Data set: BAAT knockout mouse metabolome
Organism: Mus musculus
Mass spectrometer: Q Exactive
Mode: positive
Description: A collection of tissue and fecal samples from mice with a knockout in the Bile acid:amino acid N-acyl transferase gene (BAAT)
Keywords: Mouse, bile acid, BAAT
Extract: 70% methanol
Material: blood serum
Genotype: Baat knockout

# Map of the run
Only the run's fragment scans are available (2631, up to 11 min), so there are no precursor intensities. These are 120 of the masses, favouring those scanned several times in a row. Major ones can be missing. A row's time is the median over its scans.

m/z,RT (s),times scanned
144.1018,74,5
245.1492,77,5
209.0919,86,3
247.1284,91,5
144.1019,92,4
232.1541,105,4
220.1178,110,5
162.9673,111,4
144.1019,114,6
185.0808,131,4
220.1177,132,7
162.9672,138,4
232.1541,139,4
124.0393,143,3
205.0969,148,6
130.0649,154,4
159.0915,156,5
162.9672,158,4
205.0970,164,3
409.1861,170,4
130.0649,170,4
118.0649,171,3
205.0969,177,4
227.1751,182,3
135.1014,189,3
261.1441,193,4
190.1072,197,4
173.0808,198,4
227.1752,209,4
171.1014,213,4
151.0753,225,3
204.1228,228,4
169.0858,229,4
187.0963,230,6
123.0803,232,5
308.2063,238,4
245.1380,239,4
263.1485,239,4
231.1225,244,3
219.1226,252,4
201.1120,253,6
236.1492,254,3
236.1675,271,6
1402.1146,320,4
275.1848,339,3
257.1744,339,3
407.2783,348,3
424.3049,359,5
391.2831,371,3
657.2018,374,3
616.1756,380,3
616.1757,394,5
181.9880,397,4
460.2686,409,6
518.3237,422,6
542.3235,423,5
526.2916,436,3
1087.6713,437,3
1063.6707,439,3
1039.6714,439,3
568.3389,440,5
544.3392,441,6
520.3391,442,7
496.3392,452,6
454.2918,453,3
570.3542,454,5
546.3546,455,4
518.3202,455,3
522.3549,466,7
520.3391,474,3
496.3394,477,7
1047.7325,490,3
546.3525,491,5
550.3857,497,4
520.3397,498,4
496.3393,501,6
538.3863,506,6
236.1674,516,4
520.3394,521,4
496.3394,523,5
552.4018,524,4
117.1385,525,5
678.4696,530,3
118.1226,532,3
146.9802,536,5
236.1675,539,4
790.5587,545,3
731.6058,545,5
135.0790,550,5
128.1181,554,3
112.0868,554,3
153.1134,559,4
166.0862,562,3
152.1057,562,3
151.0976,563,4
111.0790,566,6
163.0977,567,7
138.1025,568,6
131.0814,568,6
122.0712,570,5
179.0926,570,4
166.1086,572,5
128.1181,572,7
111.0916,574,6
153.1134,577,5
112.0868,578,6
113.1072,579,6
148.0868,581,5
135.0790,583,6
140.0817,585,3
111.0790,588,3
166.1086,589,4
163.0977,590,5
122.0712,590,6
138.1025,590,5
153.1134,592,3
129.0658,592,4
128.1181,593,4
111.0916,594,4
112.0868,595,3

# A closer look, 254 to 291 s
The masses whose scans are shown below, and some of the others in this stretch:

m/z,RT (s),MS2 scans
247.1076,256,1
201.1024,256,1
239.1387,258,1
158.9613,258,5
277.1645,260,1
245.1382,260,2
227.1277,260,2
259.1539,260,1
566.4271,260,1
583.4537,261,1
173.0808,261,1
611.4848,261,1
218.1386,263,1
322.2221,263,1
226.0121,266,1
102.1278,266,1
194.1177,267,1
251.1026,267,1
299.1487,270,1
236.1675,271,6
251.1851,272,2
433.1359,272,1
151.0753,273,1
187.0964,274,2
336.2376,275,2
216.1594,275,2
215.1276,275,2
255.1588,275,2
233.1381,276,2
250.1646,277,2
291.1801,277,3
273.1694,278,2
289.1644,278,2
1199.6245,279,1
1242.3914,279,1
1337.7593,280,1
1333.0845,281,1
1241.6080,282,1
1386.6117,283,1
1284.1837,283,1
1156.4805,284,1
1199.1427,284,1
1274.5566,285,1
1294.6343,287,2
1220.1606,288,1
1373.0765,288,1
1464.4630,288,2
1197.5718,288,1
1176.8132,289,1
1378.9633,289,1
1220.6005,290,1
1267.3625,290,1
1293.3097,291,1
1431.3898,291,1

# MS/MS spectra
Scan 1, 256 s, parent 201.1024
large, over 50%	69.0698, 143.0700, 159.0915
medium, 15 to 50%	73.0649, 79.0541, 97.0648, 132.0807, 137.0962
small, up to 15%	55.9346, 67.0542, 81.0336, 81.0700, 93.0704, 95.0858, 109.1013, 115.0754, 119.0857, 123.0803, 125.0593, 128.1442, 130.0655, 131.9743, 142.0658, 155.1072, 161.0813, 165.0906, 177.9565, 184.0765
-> Ion formula C12H13N2O+; adduct and structure open. This scan alone may not settle the call.
Fragment ions:
  m/z 67.0542 C5H7+
  m/z 69.0698 C5H9+
  m/z 73.0649 C4H9O+
  m/z 79.0541 C6H7+
  m/z 81.0336 C5H5O+
  m/z 81.0700 C6H9+
  m/z 93.0704 C7H9+
  m/z 97.0648 C6H9O+
  m/z 119.0857 C9H11+ (loss of C3H2N2O)
  m/z 123.0803 C8H11O+ (loss of C4H2N2)
  m/z 130.0655 C9H8N+ (loss of C3H5NO)
  m/z 132.0807 C9H10N+ (loss of C3H3NO)
  m/z 142.0658 C10H8N+ (loss of C2H5NO)
  m/z 159.0915 C10H11N2+ (loss of C2H2O)

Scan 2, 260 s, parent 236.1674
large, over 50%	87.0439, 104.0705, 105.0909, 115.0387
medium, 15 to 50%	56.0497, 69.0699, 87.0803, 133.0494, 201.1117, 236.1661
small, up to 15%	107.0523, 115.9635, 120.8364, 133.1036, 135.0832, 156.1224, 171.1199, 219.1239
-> Fragments with one fitting formula: 105.0909 C5H13O2+, 104.0705 C4H10NO2+, 87.0803 C5H11O+. No formula scored well. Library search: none.

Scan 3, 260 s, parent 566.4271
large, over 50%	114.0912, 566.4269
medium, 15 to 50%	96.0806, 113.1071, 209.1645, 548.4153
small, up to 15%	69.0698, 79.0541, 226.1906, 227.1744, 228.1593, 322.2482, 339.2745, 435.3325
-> Tentative composition C30H56N5O5+.
Structure candidates for C30H55N5O5 [M+H]+, most likely first:
  0.48 O=C1CCCCCNC(=O)CCCCCNC(=O)CCCCCNC(=O)CCCCCNC(=O)CCCCCN1
  0.52 something else
Fragment ions:
  m/z 69.0698 C5H9+
  m/z 79.0541 C6H7+
  m/z 96.0806 C6H10N+
  m/z 113.1071 C6H13N2+
  m/z 114.0912 C6H12NO+
  m/z 209.1645 C12H21N2O+
  m/z 226.1906 C12H24N3O+
  m/z 227.1744 C12H23N2O2+
  m/z 228.1593 C12H22NO3+
  m/z 322.2482 C18H32N3O2+
  m/z 339.2745 C18H35N4O2+
  m/z 435.3325 C24H43N4O3+
  m/z 548.4153 C30H54N5O4+ (loss of H2O)
  m/z 566.4269 C30H56N5O5+ precursor

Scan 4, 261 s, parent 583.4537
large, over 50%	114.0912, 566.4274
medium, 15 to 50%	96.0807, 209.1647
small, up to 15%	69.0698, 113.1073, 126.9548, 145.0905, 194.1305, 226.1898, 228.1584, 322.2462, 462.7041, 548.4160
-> Tentatively O=C1CCCCCNC(=O)CCCCCNC(=O)CCCCCNC(=O)CCCCCNC(=O)CCCCCN1 (C30H55N5O5, [M+NH4]+).
Structure candidates for C30H55N5O5 [M+NH4]+, most likely first:
  0.67 O=C1CCCCCNC(=O)CCCCCNC(=O)CCCCCNC(=O)CCCCCNC(=O)CCCCCN1
  0.33 something else
Fragment ions:
  m/z 69.0698 C5H9+
  m/z 96.0807 C6H10N+
  m/z 113.1073 C6H13N2+
  m/z 114.0912 C6H12NO+
  m/z 209.1647 C12H21N2O+
  m/z 228.1584 C12H22NO3+
  m/z 548.4160 C30H54N5O4+ (loss of H2O + NH3)
  m/z 566.4274 C30H56N5O5+ (loss of NH3)

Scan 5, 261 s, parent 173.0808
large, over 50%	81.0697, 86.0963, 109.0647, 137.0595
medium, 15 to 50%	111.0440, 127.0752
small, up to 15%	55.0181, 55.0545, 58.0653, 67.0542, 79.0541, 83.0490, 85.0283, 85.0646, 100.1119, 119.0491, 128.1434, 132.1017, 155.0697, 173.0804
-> Mass differences fit H2O to 155.0697, 2 H2O to 137.0595, CH2O2 to 127.0752, CH2O2 + H2O to 109.0647. Fragments with one fitting formula: 155.0697 C8H11O3+, 127.0752 C7H11O2+, 111.0440 C6H7O2+, 109.0647 C7H9O+, 85.0283 C4H5O2+, 83.0490 C5H7O+, 81.0697 C6H9+, 79.0541 C6H7+, 67.0542 C5H7+, 55.0545 C4H7+, 55.0181 C3H3O+. No formula scored well. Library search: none.

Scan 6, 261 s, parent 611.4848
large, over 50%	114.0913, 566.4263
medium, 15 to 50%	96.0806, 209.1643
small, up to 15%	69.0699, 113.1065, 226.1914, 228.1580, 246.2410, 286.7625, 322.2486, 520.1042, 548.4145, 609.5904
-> Mass differences fit C2H7N to 566.4263. Fragments with one fitting formula: 114.0913 C6H12NO+, 96.0806 C6H10N+, 69.0699 C5H9+. No formula scored well. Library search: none.

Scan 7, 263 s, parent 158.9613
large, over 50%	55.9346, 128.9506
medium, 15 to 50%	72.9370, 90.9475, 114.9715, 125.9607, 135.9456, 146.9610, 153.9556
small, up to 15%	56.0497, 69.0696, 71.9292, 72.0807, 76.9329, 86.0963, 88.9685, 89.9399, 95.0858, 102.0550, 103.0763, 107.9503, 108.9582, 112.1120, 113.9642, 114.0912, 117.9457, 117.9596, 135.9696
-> Reads as inorganic or metal-containing ion.

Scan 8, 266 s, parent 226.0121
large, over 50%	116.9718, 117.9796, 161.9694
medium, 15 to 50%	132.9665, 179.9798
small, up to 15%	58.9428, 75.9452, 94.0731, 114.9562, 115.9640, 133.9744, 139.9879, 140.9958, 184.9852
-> Reads as inorganic or metal-containing ion.

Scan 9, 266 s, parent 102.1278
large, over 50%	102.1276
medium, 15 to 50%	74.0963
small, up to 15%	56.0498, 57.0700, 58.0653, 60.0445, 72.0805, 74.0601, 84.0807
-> Likely Triethylamine, CCN(CC)CC (C6H15N, [M+H]+).
Structure candidates for C6H15N [M+H]+, most likely first:
  0.77 Triethylamine, CCN(CC)CC
  0.23 something else
Fragment ions:
  m/z 57.0700 C4H9+ (loss of C2H7N)
  m/z 58.0653 C3H8N+ (loss of C3H8)
  m/z 72.0805 C4H10N+ (loss of C2H6)
  m/z 74.0963 C4H12N+ (loss of C2H4)
  m/z 102.1276 C6H16N+ precursor

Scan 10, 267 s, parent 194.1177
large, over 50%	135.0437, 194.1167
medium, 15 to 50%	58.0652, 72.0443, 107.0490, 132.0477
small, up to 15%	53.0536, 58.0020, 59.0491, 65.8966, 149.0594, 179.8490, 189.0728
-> Tentatively (4-carboxyphenyl)methyl-trimethylazanium, C[N+](C)(C)Cc1ccc(C(=O)O)cc1 (C11H16NO2, [M]+).
Structure candidates for C11H16NO2 [M]+, most likely first:
  0.54 (4-carboxyphenyl)methyl-trimethylazanium, C[N+](C)(C)Cc1ccc(C(=O)O)cc1
  0.06 (3-carboxyphenyl)methyl-trimethylazanium, C[N+](C)(C)Cc1cccc(C(=O)O)c1
  0.40 something else
Fragment ions:
  m/z 58.0652 C3H8N+
  m/z 59.0491 C3H7O+
  m/z 72.0443 C3H6NO+
  m/z 107.0490 C7H7O+ (loss of C4H9NO)
  m/z 135.0437 C8H7O2+ (loss of C3H9N)
  m/z 149.0594 C9H9O2+ (loss of C2H7N)
  m/z 194.1167 C11H16NO2+ precursor

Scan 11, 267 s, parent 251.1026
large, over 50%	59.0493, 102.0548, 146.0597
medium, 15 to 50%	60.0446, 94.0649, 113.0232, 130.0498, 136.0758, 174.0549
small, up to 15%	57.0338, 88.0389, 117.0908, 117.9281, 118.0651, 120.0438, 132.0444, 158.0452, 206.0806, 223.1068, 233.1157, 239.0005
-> [M+H]+ of C12H14N2O4; a weak lead is methyl 4-(2-aminophenyl)-2-formamido-4-oxobutanoate, COC(=O)C(CC(=O)c1ccccc1N)NC=O or something close to it.
Structure candidates for C12H14N2O4 [M+H]+, most likely first:
  0.34 methyl 4-(2-aminophenyl)-2-formamido-4-oxobutanoate, COC(=O)C(CC(=O)c1ccccc1N)NC=O
  0.66 something else
Fragment ions:
  m/z 57.0338 C3H5O+
  m/z 59.0493 C3H7O+
  m/z 60.0446 C2H6NO+
  m/z 88.0389 C3H6NO2+
  m/z 94.0649 C6H8N+
  m/z 102.0548 C4H8NO2+
  m/z 113.0232 C5H5O3+
  m/z 118.0651 C8H8N+
  m/z 120.0438 C7H6NO+
  m/z 130.0498 C5H8NO3+
  m/z 132.0444 C8H6NO+
  m/z 136.0758 C8H10NO+
  m/z 146.0597 C9H8NO+
  m/z 158.0452 C6H8NO4+ (loss of C6H7N)
  m/z 174.0549 C10H8NO2+ (loss of C2H7NO2)
  m/z 206.0806 C11H12NO3+ (loss of CH3NO)
  m/z 223.1068 C11H15N2O3+ (loss of CO)

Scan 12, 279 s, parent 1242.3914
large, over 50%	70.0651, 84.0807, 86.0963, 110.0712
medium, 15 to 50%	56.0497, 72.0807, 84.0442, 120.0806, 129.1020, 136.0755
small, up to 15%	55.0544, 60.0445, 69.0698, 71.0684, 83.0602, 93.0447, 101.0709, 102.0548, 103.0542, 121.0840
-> Fragments with one fitting formula: 136.0755 C8H10NO+, 129.1020 C6H13N2O+, 120.0806 C8H10N+, 110.0712 C5H8N3+, 103.0542 C8H7+, 93.0447 C5H5N2+, 86.0963 C5H12N+, 84.0807 C5H10N+, 84.0442 C4H6NO+, 83.0602 C4H7N2+, 72.0807 C4H10N+, 70.0651 C4H8N+, 69.0698 C5H9+, 56.0497 C3H6N+, 55.0544 C4H7+. Commonly read as 136.0755 (tyrosine immonium), 120.0806 (phenylalanine immonium), 110.0712 (histidine immonium), though other structures fit. No formula scored well. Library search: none.

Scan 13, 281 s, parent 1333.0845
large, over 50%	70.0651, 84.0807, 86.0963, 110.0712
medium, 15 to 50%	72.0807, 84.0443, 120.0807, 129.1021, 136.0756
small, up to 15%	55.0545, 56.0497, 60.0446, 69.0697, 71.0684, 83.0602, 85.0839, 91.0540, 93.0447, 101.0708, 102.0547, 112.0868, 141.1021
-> Fragments with one fitting formula: 141.1021 C7H13N2O+, 136.0756 C8H10NO+, 129.1021 C6H13N2O+, 120.0807 C8H10N+, 110.0712 C5H8N3+, 102.0547 C4H8NO2+, 101.0708 C4H9N2O+, 93.0447 C5H5N2+, 91.0540 C7H7+, 86.0963 C5H12N+, 84.0807 C5H10N+, 84.0443 C4H6NO+, 83.0602 C4H7N2+, 72.0807 C4H10N+, 70.0651 C4H8N+, 69.0697 C5H9+, 60.0446 C2H6NO+, 56.0497 C3H6N+, 55.0545 C4H7+. Commonly read as 136.0756 (tyrosine immonium), 120.0807 (phenylalanine immonium), 110.0712 (histidine immonium), though other structures fit. No formula scored well. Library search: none.

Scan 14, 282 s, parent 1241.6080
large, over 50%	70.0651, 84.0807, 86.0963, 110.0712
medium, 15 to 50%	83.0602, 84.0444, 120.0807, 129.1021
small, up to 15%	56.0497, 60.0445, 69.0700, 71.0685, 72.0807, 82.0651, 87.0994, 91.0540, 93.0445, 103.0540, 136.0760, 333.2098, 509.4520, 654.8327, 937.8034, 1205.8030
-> Tentative composition C63H81N14O13+.
Fragment ions:
  m/z 56.0497 C3H6N+
  m/z 60.0445 C2H6NO+
  m/z 69.0700 C5H9+
  m/z 70.0651 C4H8N+
  m/z 72.0807 C4H10N+
  m/z 82.0651 C5H8N+
  m/z 83.0602 C4H7N2+
  m/z 84.0444 C4H6NO+
  m/z 84.0807 C5H10N+
  m/z 86.0963 C5H12N+
  m/z 91.0540 C7H7+
  m/z 93.0445 C5H5N2+
  m/z 103.0540 C8H7+
  m/z 110.0712 C5H8N3+
  m/z 120.0807 C8H10N+
  m/z 129.1021 C6H13N2O+
  m/z 136.0760 C8H10NO+
  m/z 333.2098 C10H25N10O3+
  m/z 509.4520 C28H57N6O2+

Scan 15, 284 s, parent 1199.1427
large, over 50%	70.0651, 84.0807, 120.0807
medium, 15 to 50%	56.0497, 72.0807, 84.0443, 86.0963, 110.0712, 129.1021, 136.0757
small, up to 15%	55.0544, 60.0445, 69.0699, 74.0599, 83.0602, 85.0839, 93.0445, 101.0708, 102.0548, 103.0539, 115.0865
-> Fragments with one fitting formula: 136.0757 C8H10NO+, 129.1021 C6H13N2O+, 120.0807 C8H10N+, 110.0712 C5H8N3+, 103.0539 C8H7+, 102.0548 C4H8NO2+, 101.0708 C4H9N2O+, 86.0963 C5H12N+, 84.0807 C5H10N+, 84.0443 C4H6NO+, 83.0602 C4H7N2+, 74.0599 C3H8NO+, 72.0807 C4H10N+, 70.0651 C4H8N+, 69.0699 C5H9+, 56.0497 C3H6N+, 55.0544 C4H7+. Commonly read as 136.0757 (tyrosine immonium), 120.0807 (phenylalanine immonium), 110.0712 (histidine immonium), though other structures fit. No formula scored well. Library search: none.

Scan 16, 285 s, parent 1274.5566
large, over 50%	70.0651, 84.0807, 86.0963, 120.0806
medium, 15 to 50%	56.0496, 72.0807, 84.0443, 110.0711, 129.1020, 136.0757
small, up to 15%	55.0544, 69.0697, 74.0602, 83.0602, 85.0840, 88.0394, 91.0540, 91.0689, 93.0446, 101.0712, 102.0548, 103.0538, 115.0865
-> Fragments with one fitting formula: 136.0757 C8H10NO+, 129.1020 C6H13N2O+, 120.0806 C8H10N+, 115.0865 C5H11N2O+, 110.0711 C5H8N3+, 103.0538 C8H7+, 102.0548 C4H8NO2+, 93.0446 C5H5N2+, 91.0540 C7H7+, 86.0963 C5H12N+, 84.0807 C5H10N+, 84.0443 C4H6NO+, 83.0602 C4H7N2+, 72.0807 C4H10N+, 70.0651 C4H8N+, 69.0697 C5H9+, 56.0496 C3H6N+, 55.0544 C4H7+. Commonly read as 136.0757 (tyrosine immonium), 120.0806 (phenylalanine immonium), 110.0711 (histidine immonium), though other structures fit. No formula scored well. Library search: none.

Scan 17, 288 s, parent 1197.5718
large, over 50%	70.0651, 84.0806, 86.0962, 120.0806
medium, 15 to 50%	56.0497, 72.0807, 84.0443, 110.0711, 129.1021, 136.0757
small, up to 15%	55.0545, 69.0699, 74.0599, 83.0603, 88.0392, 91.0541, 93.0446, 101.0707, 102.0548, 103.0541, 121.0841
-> Fragments with one fitting formula: 136.0757 C8H10NO+, 129.1021 C6H13N2O+, 120.0806 C8H10N+, 110.0711 C5H8N3+, 103.0541 C8H7+, 102.0548 C4H8NO2+, 101.0707 C4H9N2O+, 91.0541 C7H7+, 86.0962 C5H12N+, 84.0806 C5H10N+, 84.0443 C4H6NO+, 83.0603 C4H7N2+, 74.0599 C3H8NO+, 72.0807 C4H10N+, 70.0651 C4H8N+, 69.0699 C5H9+, 56.0497 C3H6N+, 55.0545 C4H7+. Commonly read as 136.0757 (tyrosine immonium), 120.0806 (phenylalanine immonium), 110.0711 (histidine immonium), though other structures fit. No formula scored well. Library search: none.

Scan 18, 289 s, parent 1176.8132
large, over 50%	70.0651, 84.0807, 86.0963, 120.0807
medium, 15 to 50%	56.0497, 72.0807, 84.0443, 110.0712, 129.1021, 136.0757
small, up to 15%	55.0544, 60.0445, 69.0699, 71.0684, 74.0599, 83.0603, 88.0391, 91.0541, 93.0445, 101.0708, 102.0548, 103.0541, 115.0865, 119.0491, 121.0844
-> Fragments with one fitting formula: 136.0757 C8H10NO+, 129.1021 C6H13N2O+, 120.0807 C8H10N+, 110.0712 C5H8N3+, 103.0541 C8H7+, 102.0548 C4H8NO2+, 101.0708 C4H9N2O+, 93.0445 C5H5N2+, 91.0541 C7H7+, 88.0391 C3H6NO2+, 86.0963 C5H12N+, 84.0807 C5H10N+, 84.0443 C4H6NO+, 83.0603 C4H7N2+, 74.0599 C3H8NO+, 72.0807 C4H10N+, 70.0651 C4H8N+, 69.0699 C5H9+, 56.0497 C3H6N+, 55.0544 C4H7+. Commonly read as 136.0757 (tyrosine immonium), 120.0807 (phenylalanine immonium), 110.0712 (histidine immonium), though other structures fit. No formula scored well. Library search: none.

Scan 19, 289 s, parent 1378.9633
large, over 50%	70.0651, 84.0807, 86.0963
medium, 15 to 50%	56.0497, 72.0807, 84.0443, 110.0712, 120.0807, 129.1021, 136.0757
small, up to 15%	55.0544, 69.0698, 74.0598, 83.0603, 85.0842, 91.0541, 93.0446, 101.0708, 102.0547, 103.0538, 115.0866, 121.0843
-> Fragments with one fitting formula: 136.0757 C8H10NO+, 129.1021 C6H13N2O+, 120.0807 C8H10N+, 110.0712 C5H8N3+, 103.0538 C8H7+, 102.0547 C4H8NO2+, 101.0708 C4H9N2O+, 93.0446 C5H5N2+, 91.0541 C7H7+, 86.0963 C5H12N+, 84.0807 C5H10N+, 84.0443 C4H6NO+, 83.0603 C4H7N2+, 74.0598 C3H8NO+, 72.0807 C4H10N+, 70.0651 C4H8N+, 69.0698 C5H9+, 56.0497 C3H6N+, 55.0544 C4H7+. Commonly read as 136.0757 (tyrosine immonium), 120.0807 (phenylalanine immonium), 110.0712 (histidine immonium), though other structures fit. No formula scored well. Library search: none.

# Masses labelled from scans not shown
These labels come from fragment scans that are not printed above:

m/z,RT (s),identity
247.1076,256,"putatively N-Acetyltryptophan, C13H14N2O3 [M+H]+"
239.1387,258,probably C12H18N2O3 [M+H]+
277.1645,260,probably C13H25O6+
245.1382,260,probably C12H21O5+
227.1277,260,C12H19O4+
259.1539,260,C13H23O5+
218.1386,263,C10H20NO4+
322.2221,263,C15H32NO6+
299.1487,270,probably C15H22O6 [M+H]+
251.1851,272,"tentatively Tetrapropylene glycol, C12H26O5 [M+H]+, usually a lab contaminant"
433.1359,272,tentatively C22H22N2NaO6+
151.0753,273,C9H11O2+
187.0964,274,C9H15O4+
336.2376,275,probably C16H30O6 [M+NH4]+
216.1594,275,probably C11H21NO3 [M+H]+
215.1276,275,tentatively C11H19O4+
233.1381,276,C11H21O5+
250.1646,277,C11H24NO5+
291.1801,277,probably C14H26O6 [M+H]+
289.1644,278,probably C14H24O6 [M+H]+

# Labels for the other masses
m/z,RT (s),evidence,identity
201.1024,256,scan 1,probably C12H13N2O+
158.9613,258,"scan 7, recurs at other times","probably an inorganic or metal-containing ion (perhaps background, or a peak's tail)"
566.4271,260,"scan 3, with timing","probably [M+H]+ of the molecule that gives 583.4537 (C30H55N5O5), usually a lab contaminant"
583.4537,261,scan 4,"tentatively O=C1CCCCCNC(=O)CCCCCNC(=O)CCCCCNC(=O)CCCCCNC(=O)CCCCCN1, C30H55N5O5 [M+NH4]+, usually a lab contaminant"
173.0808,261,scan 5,no label
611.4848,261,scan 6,no label
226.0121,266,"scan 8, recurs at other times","probably an inorganic or metal-containing ion (perhaps background, or a peak's tail)"
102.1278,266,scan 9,"likely Triethylamine, C6H15N [M+H]+, usually a lab contaminant"
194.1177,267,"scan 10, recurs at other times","tentatively (4-carboxyphenyl)methyl-trimethylazanium, C11H16NO2 [M]+, usually a lab contaminant (perhaps background, or a peak's tail)"
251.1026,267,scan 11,"tentatively methyl 4-(2-aminophenyl)-2-formamido-4-oxobutanoate or an isomer, C12H14N2O4 [M+H]+"
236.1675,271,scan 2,no label
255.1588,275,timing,probably [M+H-2H2O]+ of the molecule that gives 291.1801 (C14H26O6)
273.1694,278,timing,probably [M+H-H2O]+ of the molecule that gives 291.1801 (C14H26O6)
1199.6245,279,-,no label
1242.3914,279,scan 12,no label
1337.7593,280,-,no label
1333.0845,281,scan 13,no label
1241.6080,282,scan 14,tentatively C63H81N14O13+
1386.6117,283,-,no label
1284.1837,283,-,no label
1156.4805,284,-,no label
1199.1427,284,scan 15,no label
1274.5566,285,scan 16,no label
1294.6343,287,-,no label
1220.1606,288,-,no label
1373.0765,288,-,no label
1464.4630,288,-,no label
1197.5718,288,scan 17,no label
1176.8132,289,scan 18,no label
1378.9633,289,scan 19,no label
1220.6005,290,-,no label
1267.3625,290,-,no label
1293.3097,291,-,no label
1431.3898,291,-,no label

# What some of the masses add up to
- At 261 s, 2 masses probably come from one molecule, tentatively O=C1CCCCCNC(=O)CCCCCNC(=O)CCCCCNC(=O)CCCCCNC(=O)CCCCCN1 (C30H55N5O5), usually a lab contaminant: 583.4537 [M+NH4]+ and 566.4271 [M+H]+.
- At 277 s, 3 masses probably come from one molecule, C14H26O6: 291.1801 [M+H]+, 273.1694 [M+H-H2O]+ and 255.1588 [M+H-2H2O]+.